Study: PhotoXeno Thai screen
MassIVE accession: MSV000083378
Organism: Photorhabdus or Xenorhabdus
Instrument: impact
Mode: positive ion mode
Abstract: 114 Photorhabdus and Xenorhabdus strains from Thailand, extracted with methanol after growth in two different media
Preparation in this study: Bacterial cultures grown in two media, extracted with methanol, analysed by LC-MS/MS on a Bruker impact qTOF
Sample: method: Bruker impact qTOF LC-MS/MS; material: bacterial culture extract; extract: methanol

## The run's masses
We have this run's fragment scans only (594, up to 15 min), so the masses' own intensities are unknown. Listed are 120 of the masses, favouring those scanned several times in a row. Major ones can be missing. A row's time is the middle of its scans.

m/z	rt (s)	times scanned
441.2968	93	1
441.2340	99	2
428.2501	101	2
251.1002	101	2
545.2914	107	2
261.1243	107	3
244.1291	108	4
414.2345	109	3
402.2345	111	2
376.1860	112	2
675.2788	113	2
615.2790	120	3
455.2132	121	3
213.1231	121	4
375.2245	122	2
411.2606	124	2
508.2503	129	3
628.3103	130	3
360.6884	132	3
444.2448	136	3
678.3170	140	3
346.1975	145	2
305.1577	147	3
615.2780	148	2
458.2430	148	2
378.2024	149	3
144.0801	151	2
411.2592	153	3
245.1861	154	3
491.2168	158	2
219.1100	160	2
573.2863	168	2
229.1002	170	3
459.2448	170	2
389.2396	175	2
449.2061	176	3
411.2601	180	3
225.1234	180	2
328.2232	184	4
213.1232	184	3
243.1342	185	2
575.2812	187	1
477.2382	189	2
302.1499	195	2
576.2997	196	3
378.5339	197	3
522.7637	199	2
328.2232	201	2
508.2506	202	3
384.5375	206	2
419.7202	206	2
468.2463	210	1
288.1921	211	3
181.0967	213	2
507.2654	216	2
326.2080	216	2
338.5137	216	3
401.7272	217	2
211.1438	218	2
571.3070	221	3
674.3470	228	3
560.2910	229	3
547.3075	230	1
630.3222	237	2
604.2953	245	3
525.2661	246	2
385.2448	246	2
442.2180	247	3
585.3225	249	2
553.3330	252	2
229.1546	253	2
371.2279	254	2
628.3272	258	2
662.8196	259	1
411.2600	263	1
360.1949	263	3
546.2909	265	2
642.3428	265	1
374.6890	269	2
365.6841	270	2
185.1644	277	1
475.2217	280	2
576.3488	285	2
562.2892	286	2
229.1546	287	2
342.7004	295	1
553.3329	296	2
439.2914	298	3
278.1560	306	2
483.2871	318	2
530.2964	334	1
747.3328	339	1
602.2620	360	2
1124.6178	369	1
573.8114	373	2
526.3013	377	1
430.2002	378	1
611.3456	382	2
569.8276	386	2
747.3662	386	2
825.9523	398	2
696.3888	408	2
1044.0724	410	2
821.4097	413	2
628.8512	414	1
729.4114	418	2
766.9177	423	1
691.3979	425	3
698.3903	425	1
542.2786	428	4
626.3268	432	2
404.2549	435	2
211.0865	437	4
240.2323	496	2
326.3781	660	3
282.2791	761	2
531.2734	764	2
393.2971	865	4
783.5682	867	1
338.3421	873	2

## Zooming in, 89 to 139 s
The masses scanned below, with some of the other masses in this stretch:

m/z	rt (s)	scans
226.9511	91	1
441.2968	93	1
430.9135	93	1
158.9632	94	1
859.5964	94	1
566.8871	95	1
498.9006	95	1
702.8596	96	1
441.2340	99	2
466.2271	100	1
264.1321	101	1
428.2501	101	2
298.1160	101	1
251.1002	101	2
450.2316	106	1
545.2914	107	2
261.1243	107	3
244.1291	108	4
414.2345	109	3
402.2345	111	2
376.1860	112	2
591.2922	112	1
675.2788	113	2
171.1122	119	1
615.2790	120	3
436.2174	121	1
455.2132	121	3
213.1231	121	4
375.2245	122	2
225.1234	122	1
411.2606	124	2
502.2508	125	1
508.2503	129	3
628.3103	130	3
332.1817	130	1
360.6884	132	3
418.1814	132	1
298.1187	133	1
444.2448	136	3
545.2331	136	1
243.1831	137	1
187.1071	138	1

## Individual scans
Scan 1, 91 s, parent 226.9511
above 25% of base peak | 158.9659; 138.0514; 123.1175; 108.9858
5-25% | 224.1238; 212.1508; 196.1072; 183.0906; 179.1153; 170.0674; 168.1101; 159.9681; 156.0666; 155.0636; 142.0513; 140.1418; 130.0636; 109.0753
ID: No confident match or formula.

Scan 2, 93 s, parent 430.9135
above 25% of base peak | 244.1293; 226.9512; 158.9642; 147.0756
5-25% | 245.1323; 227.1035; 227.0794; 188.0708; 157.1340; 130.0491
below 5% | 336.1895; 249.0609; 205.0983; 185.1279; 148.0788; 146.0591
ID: Reads as salt cluster ion. This scan alone may not settle the call.

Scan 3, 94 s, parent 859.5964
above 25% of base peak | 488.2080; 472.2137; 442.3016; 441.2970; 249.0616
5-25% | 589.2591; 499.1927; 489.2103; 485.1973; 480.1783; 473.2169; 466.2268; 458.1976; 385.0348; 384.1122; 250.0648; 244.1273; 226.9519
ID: Best ion formula, uncertain: C52H84NaO8+. This scan alone may not settle the call.
Peak assignments:
  m/z 249.0616 C9H13O8+
Structure candidates for C26H42O4 [2M+Na]+, most likely first:
  Diisononyl phthalate, CC(C)CCCCCCOC(=O)c1ccccc1C(=O)OCCCCCCC(C)C (0.21)
  bis(2,4-dimethylheptyl) benzene-1,2-dicarboxylate, CCCC(C)CC(C)COC(=O)c1ccccc1C(=O)OCC(C)CC(C)CCC (0.08)
  Bis(3,5,5-trimethylhexyl) phthalate, CC(CCOC(=O)c1ccccc1C(=O)OCCC(C)CC(C)(C)C)CC(C)(C)C (0.07)
  Dinonyl phthalate, CCCCCCCCCOC(=O)c1ccccc1C(=O)OCCCCCCCCC (0.04)
  bis(2,6-dimethylheptyl) benzene-1,2-dicarboxylate, CC(C)CCCC(C)COC(=O)c1ccccc1C(=O)OCC(C)CCCC(C)C (0.03)
  something else (0.57)

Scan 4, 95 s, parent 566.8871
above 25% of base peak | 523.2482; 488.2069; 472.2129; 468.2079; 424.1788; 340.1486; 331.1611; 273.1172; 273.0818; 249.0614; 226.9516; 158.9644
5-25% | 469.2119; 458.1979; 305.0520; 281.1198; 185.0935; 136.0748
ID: Reads as salt cluster ion. This scan alone may not settle the call.

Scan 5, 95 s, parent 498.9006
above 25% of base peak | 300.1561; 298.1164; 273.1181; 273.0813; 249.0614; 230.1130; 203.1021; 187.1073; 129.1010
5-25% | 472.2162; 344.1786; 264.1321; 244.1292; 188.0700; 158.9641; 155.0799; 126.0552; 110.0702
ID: Unassigned.

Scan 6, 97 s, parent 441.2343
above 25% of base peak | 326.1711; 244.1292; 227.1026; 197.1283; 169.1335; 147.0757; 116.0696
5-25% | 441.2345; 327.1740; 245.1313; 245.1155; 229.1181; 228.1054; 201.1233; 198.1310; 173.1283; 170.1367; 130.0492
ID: Ion C20H33N4O7+, likely [M+H]+ of C20H32N4O7; structure open. This scan alone may not settle the call.
Peak assignments:
  m/z 441.2345 precursor
  m/z 326.1711 C15H24N3O5+
  m/z 245.1155 C15H17O3+
  m/z 229.1181 C10H17N2O4+
  m/z 201.1233 C9H17N2O3+
  m/z 197.1283 C10H17N2O2+
  m/z 173.1283 C8H17N2O2+
  m/z 169.1335 C9H17N2O+
  m/z 147.0757 C5H11N2O3+
  m/z 130.0492 C5H8NO3+
  m/z 116.0696 C5H10NO2+

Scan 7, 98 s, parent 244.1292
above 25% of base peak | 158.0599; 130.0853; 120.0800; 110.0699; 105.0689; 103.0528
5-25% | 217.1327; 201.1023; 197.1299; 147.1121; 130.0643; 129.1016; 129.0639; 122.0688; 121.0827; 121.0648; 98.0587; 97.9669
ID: Best ion formula, uncertain: C10H18N3O4+.
Peak assignments:
  m/z 147.1121 C6H15N2O2+ (C4H3NO2 lost)
  m/z 130.0853 C6H12NO2+
  m/z 130.0643 C9H8N+
  m/z 129.0639 C5H9N2O2+
  m/z 122.0688 C6H8N3+
  m/z 121.0648 C8H9O+
  m/z 110.0699 C5H8N3+
  m/z 105.0689 C8H9+
  m/z 103.0528 C8H7+
  m/z 98.0587 C5H8NO+

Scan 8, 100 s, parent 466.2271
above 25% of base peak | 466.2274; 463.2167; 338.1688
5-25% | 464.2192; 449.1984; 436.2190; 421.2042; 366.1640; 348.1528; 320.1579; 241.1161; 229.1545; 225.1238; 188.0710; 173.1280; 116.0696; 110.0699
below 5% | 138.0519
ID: Best ion formula, uncertain: C19H33N5NaO7+. This ion alone may not settle the call.
Peak assignments:
  m/z 466.2274 precursor
  m/z 449.1984 C19H30N4NaO7+ (NH3 lost)
  m/z 436.2190 C18H31N5NaO6+ (CH2O lost)
  m/z 421.2042 C18H30N4NaO6+ (CH3NO lost)
  m/z 188.0710 C11H10NO2+
  m/z 116.0696 C5H10NO2+

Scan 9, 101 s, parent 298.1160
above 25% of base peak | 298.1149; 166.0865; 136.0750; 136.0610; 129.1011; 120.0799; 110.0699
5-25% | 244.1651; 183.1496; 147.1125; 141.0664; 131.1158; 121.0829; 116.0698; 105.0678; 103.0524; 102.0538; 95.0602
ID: Best ion formula, uncertain: C11H16N5O5+. This scan alone may not settle the call.
Peak assignments:
  m/z 298.1149 precursor
  m/z 166.0865 C9H12NO2+
  m/z 141.0664 C6H9N2O2+
  m/z 136.0750 C8H10NO+
  m/z 136.0610 C5H6N5+
  m/z 116.0698 C5H10NO2+
  m/z 110.0699 C5H8N3+
  m/z 105.0678 C8H9+
  m/z 103.0524 C8H7+
  m/z 102.0538 C4H8NO2+
  m/z 95.0602 C5H7N2+

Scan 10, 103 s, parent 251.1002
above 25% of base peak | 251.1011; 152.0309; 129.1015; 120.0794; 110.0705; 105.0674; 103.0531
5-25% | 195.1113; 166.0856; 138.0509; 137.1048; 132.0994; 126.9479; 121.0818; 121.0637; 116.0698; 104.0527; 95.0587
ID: Low-mass fragments fit 116.0698 C5H10NO2+. Ranked ion formulas (unconfirmed): C12H15N2O4+, score 0.50.

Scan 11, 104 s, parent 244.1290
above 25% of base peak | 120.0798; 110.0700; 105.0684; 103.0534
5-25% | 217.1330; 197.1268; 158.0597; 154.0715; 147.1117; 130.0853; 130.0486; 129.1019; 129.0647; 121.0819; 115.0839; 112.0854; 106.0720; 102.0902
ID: Best ion formula, uncertain: C10H18N3O4+.
Peak assignments:
  m/z 147.1117 C6H15N2O2+ (C4H3NO2 lost)
  m/z 130.0853 C6H12NO2+
  m/z 130.0486 C5H8NO3+
  m/z 129.0647 C5H9N2O2+
  m/z 112.0854 C5H10N3+
  m/z 110.0700 C5H8N3+
  m/z 105.0684 C8H9+
  m/z 103.0534 C8H7+
  m/z 102.0902 C5H12NO+

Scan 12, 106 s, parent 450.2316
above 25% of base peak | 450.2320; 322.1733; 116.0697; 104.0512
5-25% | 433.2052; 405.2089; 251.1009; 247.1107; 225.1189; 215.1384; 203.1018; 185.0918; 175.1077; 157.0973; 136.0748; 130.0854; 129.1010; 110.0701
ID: Best ion formula, uncertain: C19H33N5NaO6+. This ion alone may not settle the call.
Peak assignments:
  m/z 450.2320 precursor
  m/z 433.2052 C19H30N4NaO6+ (NH3 lost)
  m/z 405.2089 C18H30N4NaO5+ (CH3NO lost)
  m/z 136.0748 C8H10NO+
  m/z 130.0854 C6H12NO2+
  m/z 116.0697 C5H10NO2+

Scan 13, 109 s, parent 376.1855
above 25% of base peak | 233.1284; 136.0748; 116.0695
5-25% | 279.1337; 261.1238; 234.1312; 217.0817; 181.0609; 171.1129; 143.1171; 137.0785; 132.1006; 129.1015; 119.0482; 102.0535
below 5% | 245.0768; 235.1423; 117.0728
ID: Tentatively Pro-Tyr-Pro, O=C(NC(Cc1ccc(O)cc1)C(=O)N1CCCC1C(=O)O)C1CCCN1 or a related isomer (C19H25N3O5, [M+H]+).
Peak assignments:
  m/z 279.1337 C14H19N2O4+ (C5H7NO lost)
  m/z 261.1238 C14H17N2O3+
  m/z 245.0768 C14H13O4+
  m/z 235.1423 C13H19N2O2+
  m/z 217.0817 C8H13N2O5+
  m/z 181.0609 C8H9N2O3+
  m/z 171.1129 C8H15N2O2+
  m/z 143.1171 C7H15N2O+
  m/z 136.0748 C8H10NO+
  m/z 132.1006 C6H14NO2+
  m/z 119.0482 C8H7O+
  m/z 116.0695 C5H10NO2+
  m/z 102.0535 C4H8NO2+

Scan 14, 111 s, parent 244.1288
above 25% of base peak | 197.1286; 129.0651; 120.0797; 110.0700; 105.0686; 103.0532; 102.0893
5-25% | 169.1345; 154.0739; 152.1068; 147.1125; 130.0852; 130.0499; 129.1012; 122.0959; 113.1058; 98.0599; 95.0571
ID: Best ion formula, uncertain: C10H18N3O4+.
Peak assignments:
  m/z 169.1345 C9H17N2O+ (CHNO3 lost)
  m/z 152.1068 C9H14NO+ (CH4N2O3 lost)
  m/z 147.1125 C6H15N2O2+ (C4H3NO2 lost)
  m/z 130.0852 C6H12NO2+
  m/z 130.0499 C5H8NO3+
  m/z 129.0651 C5H9N2O2+
  m/z 122.0959 C8H12N+
  m/z 113.1058 C6H13N2+
  m/z 110.0700 C5H8N3+
  m/z 105.0686 C8H9+
  m/z 103.0532 C8H7+
  m/z 102.0893 C5H12NO+
  m/z 98.0599 C5H8NO+

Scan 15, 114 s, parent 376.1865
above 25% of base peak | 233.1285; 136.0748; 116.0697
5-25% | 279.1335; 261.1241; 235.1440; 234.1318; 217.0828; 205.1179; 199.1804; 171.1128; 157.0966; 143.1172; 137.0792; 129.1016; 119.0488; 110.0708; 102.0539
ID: Tentatively Pro-Tyr-Pro, O=C(NC(Cc1ccc(O)cc1)C(=O)N1CCCC1C(=O)O)C1CCCN1 or a related isomer (C19H25N3O5, [M+H]+).
Peak assignments:
  m/z 279.1335 C14H19N2O4+ (C5H7NO lost)
  m/z 205.1179 C8H17N2O4+
  m/z 171.1128 C8H15N2O2+
  m/z 157.0966 C7H13N2O2+
  m/z 143.1172 C7H15N2O+
  m/z 136.0748 C8H10NO+
  m/z 119.0488 C8H7O+
  m/z 116.0697 C5H10NO2+
  m/z 110.0708 C5H8N3+
  m/z 102.0539 C4H8NO2+
Structure candidates for C19H25N3O5 [M+H]+, most likely first:
  Pro-Tyr-Pro, O=C(NC(Cc1ccc(O)cc1)C(=O)N1CCCC1C(=O)O)C1CCCN1 (0.43)
  Tyr-Pro-Pro, NC(Cc1ccc(O)cc1)C(=O)N1CCCC1C(=O)N1CCCC1C(=O)O (0.03)
  something else (0.54)

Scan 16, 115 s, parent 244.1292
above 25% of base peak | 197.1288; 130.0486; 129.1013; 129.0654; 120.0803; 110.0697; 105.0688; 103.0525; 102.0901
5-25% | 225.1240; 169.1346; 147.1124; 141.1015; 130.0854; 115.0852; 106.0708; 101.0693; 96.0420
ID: Best ion formula, uncertain: C10H18N3O4+.
Peak assignments:
  m/z 147.1124 C6H15N2O2+ (C4H3NO2 lost)
  m/z 141.1015 C7H13N2O+
  m/z 130.0854 C6H12NO2+
  m/z 130.0486 C5H8NO3+
  m/z 129.0654 C5H9N2O2+
  m/z 115.0852 C5H11N2O+
  m/z 110.0697 C5H8N3+
  m/z 105.0688 C8H9+
  m/z 103.0525 C8H7+
  m/z 102.0901 C5H12NO+
  m/z 101.0693 C4H9N2O+
  m/z 96.0420 C5H6NO+

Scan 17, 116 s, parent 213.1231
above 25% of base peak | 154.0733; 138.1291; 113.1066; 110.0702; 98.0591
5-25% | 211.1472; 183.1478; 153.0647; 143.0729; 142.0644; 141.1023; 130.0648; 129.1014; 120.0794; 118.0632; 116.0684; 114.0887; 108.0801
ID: Low-mass fragments fit 116.0684 C5H10NO2+, 113.1066 C6H13N2+. Ranked ion formulas (unconfirmed): C10H17N2O3+, score 0.15.

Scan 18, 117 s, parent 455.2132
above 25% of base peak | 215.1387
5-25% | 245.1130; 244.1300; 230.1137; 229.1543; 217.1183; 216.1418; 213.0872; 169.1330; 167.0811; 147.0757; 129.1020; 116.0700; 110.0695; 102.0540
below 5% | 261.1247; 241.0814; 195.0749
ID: Ion C20H31N4O8+, likely [M+H]+ of C20H30N4O8; structure open.
Peak assignments:
  m/z 241.0814 C10H13N2O5+
  m/z 217.1183 C9H17N2O4+
  m/z 195.0749 C9H11N2O3+
  m/z 169.1330 C9H17N2O+
  m/z 167.0811 C8H11N2O2+
  m/z 147.0757 C5H11N2O3+
  m/z 116.0700 C5H10NO2+
  m/z 110.0695 C5H8N3+
  m/z 102.0540 C4H8NO2+
Structure candidates, most likely first:
  CC(C)C(NC(=O)C1CCCN1C(=O)C(CCC(=O)O)NC(=O)C1CCC(=O)N1)C(=O)O as [M+H]+ (in silico) (0.16)
  CC(C)C(NC(=O)C1CCCN1C(=O)C(CCC(=O)O)NC(=O)C(N)CCC(=O)O)C(=O)O as [M+H-H2O]+ (in silico) (0.03)
  something else (0.81)

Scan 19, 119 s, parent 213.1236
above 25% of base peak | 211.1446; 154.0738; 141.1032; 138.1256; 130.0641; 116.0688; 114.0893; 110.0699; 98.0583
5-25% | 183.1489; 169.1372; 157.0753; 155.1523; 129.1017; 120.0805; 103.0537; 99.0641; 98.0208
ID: Low-mass fragments fit 141.1032 C7H13N2O+, 116.0688 C5H10NO2+.

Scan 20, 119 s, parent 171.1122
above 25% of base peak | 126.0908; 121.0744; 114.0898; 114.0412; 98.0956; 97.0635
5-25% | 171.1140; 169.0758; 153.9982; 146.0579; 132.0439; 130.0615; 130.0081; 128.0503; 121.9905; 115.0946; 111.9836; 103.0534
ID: Ion C8H15N2O2+, likely [M+H]+ of C8H14N2O2; structure open.
Peak assignments:
  m/z 126.0908 C7H12NO+ (CH3NO lost)
  m/z 121.0744 C7H9N2+
  m/z 114.0898 C6H12NO+ (C2H3NO lost)
  m/z 98.0956 C6H12N+ (C2H3NO2 lost)
  m/z 97.0635 C6H9O+ (C2H6N2O lost)
Structure candidates for C8H14N2O2 [M+H]+, most likely first:
  2-methyl-5-propan-2-yl-2,5-dihydropyrazine-3,6-diol, CC1N=C(O)C(C(C)C)N=C1O (0.14)
  Levetiracetam, CCC(C(N)=O)N1CCCC1=O (0.06)
  O=CNCC12CCOC1CNC2 (0.04)
  something else (0.76)

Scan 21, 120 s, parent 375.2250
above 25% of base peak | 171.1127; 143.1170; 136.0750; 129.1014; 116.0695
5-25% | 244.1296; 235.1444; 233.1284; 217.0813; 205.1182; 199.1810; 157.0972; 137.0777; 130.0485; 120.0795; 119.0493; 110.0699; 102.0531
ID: Best ion formula, uncertain: C16H31N4O6+. This scan alone may not settle the call.
Peak assignments:
  m/z 235.1444 C13H19N2O2+
  m/z 233.1284 C13H17N2O2+
  m/z 217.0813 C8H13N2O5+
  m/z 205.1182 C8H17N2O4+
  m/z 199.1810 C11H23N2O+
  m/z 171.1127 C8H15N2O2+
  m/z 157.0972 C7H13N2O2+
  m/z 143.1170 C7H15N2O+
  m/z 136.0750 C8H10NO+
  m/z 130.0485 C5H8NO3+
  m/z 119.0493 C8H7O+
  m/z 116.0695 C5H10NO2+
  m/z 110.0699 C5H8N3+

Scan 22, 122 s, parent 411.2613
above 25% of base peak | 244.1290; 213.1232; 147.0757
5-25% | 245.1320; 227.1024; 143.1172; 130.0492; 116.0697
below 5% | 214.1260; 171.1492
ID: Ion C20H35N4O5+, likely [M+H]+ of C20H34N4O5; structure open.
Peak assignments:
  m/z 227.1024 C10H15N2O4+
  m/z 213.1232 C10H17N2O3+
  m/z 147.0757 C5H11N2O3+
  m/z 143.1172 C7H15N2O+
  m/z 130.0492 C5H8NO3+
  m/z 116.0697 C5H10NO2+
Structure candidates for C20H34N4O5 [M+H]+, most likely first:
  CC(C)C(N)C(=O)NC(C(=O)N1CCCC1C(=O)N1CCCC1C(=O)O)C(C)C (0.16)
  something else (0.84)

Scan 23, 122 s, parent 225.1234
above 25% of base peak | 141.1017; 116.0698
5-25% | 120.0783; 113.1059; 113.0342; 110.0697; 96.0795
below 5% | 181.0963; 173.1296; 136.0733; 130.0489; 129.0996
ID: Ion C11H17N2O3+, likely [M+H]+ of C11H16N2O3; structure open.
Peak assignments:
  m/z 141.1017 C7H13N2O+ (C4H4O2 lost)
  m/z 130.0489 C5H8NO3+ (C6H9N lost)
  m/z 116.0698 C5H10NO2+
  m/z 113.1059 C6H13N2+
  m/z 113.0342 C4H5N2O2+
  m/z 96.0795 C6H10N+

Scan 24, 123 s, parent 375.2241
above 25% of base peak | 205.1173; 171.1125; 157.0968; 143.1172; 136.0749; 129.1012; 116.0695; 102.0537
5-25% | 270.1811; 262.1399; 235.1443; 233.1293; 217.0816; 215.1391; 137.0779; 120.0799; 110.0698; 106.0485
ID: Ion C16H31N4O6+, likely [M+H]+ of C16H30N4O6; structure open.
Peak assignments:
  m/z 270.1811 C13H24N3O3+
  m/z 235.1443 C13H19N2O2+
  m/z 233.1293 C13H17N2O2+
  m/z 217.0816 C8H13N2O5+
  m/z 205.1173 C8H17N2O4+
  m/z 171.1125 C8H15N2O2+
  m/z 157.0968 C7H13N2O2+
  m/z 143.1172 C7H15N2O+
  m/z 136.0749 C8H10NO+
  m/z 116.0695 C5H10NO2+
  m/z 110.0698 C5H8N3+
  m/z 106.0485 C3H8NO3+
  m/z 102.0537 C4H8NO2+

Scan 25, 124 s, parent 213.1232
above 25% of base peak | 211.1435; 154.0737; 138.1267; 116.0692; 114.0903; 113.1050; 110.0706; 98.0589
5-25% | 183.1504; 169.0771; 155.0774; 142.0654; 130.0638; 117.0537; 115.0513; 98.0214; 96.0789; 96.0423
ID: Best ion formula, uncertain: C10H17N2O3+. Possibly formed in the source.
Peak assignments:
  m/z 142.0654 C10H8N+
  m/z 138.1267 C9H16N+ (CHNO3 lost)
  m/z 130.0638 C9H8N+
  m/z 117.0537 C5H9O3+ (C5H8N2 lost)
  m/z 116.0692 C5H10NO2+ (C5H7NO lost)
  m/z 115.0513 C4H7N2O2+ (C6H10O lost)
  m/z 114.0903 C6H12NO+ (C4H5NO2 lost)
  m/z 113.1050 C6H13N2+
  m/z 98.0589 C5H8NO+
  m/z 98.0214 C4H4NO2+
  m/z 96.0789 C6H10N+
  m/z 96.0423 C5H6NO+

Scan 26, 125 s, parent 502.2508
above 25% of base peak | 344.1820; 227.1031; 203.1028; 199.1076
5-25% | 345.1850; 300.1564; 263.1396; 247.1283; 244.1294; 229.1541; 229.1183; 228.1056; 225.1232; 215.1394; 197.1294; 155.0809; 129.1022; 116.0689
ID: Ion C21H36N5O9+, likely [M+H]+ of C21H35N5O9; structure open.
Peak assignments:
  m/z 247.1283 C10H19N2O5+
  m/z 225.1232 C11H17N2O3+
  m/z 203.1028 C8H15N2O4+
  m/z 199.1076 C9H15N2O3+
  m/z 155.0809 C7H11N2O2+
  m/z 116.0689 C5H10NO2+
Structure candidates for C21H35N5O9 [M+H]+, most likely first:
  CC(N)C(=O)NC(CO)C(=O)N1CCCC1C(=O)NC(CCC(=O)O)C(=O)NC(C(=O)O)C(C)C (in silico) (0.10)
  something else (0.90)

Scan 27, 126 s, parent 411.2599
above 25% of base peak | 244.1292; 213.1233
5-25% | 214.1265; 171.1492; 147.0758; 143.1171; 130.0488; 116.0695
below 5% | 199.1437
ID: Likely CC(C)C(N)C(=O)NC(C(=O)N1CCCC1C(=O)N1CCCC1C(=O)O)C(C)C or a close isomer (C20H34N4O5, [M+H]+). Likely class: Polypeptides.
Peak assignments:
  m/z 213.1233 C10H17N2O3+
  m/z 171.1492 C9H19N2O+
  m/z 147.0758 C5H11N2O3+
  m/z 143.1171 C7H15N2O+
  m/z 130.0488 C5H8NO3+
  m/z 116.0695 C5H10NO2+

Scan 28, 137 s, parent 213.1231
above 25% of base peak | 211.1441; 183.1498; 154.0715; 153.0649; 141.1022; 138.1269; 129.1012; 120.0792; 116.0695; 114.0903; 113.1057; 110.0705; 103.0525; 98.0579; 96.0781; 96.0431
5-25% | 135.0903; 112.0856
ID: Low-mass fragments fit 116.0695 C5H10NO2+, 113.1057 C6H13N2+. Ranked ion formulas (unconfirmed): C10H17N2O3+, score 0.26.

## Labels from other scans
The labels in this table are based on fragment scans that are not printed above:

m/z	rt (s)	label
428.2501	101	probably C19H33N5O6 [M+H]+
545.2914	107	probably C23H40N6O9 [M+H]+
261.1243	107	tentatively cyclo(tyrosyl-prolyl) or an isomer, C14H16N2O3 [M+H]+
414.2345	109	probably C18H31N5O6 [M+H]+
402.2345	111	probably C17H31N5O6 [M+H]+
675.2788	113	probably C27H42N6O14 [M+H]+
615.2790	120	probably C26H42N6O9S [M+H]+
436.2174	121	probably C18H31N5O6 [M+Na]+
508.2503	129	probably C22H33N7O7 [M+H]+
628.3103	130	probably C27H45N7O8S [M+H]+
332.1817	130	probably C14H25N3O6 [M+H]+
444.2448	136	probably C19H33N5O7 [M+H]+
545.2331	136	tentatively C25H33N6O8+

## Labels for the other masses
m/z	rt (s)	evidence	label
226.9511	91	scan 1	unlabelled
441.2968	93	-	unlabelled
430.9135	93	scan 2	probably a salt cluster ion
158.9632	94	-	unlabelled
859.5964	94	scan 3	tentatively C52H84NaO8+
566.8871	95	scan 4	probably a salt cluster ion
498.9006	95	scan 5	unlabelled
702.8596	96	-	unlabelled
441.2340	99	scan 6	probably C20H32N4O7 [M+H]+
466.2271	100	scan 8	tentatively C19H33N5NaO7+
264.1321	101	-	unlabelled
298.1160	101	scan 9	tentatively C11H16N5O5+
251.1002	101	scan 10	unlabelled
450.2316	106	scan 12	tentatively C19H33N5NaO6+
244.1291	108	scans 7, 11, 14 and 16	tentatively C10H18N3O4+
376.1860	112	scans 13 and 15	tentatively Pro-Tyr-Pro or an isomer, C19H25N3O5 [M+H]+
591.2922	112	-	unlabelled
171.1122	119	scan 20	probably C8H14N2O2 [M+H]+
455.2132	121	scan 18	probably C20H30N4O8 [M+H]+
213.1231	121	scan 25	tentatively C10H17N2O3+
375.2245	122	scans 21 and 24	probably C16H30N4O6 [M+H]+
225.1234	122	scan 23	probably C11H16N2O3 [M+H]+
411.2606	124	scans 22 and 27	likely CC(C)C(N)C(=O)NC(C(=O)N1CCCC1C(=O)N1CCCC1C(=O)O)C(C)C or an isomer, C20H34N4O5 [M+H]+
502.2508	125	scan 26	probably C21H35N5O9 [M+H]+
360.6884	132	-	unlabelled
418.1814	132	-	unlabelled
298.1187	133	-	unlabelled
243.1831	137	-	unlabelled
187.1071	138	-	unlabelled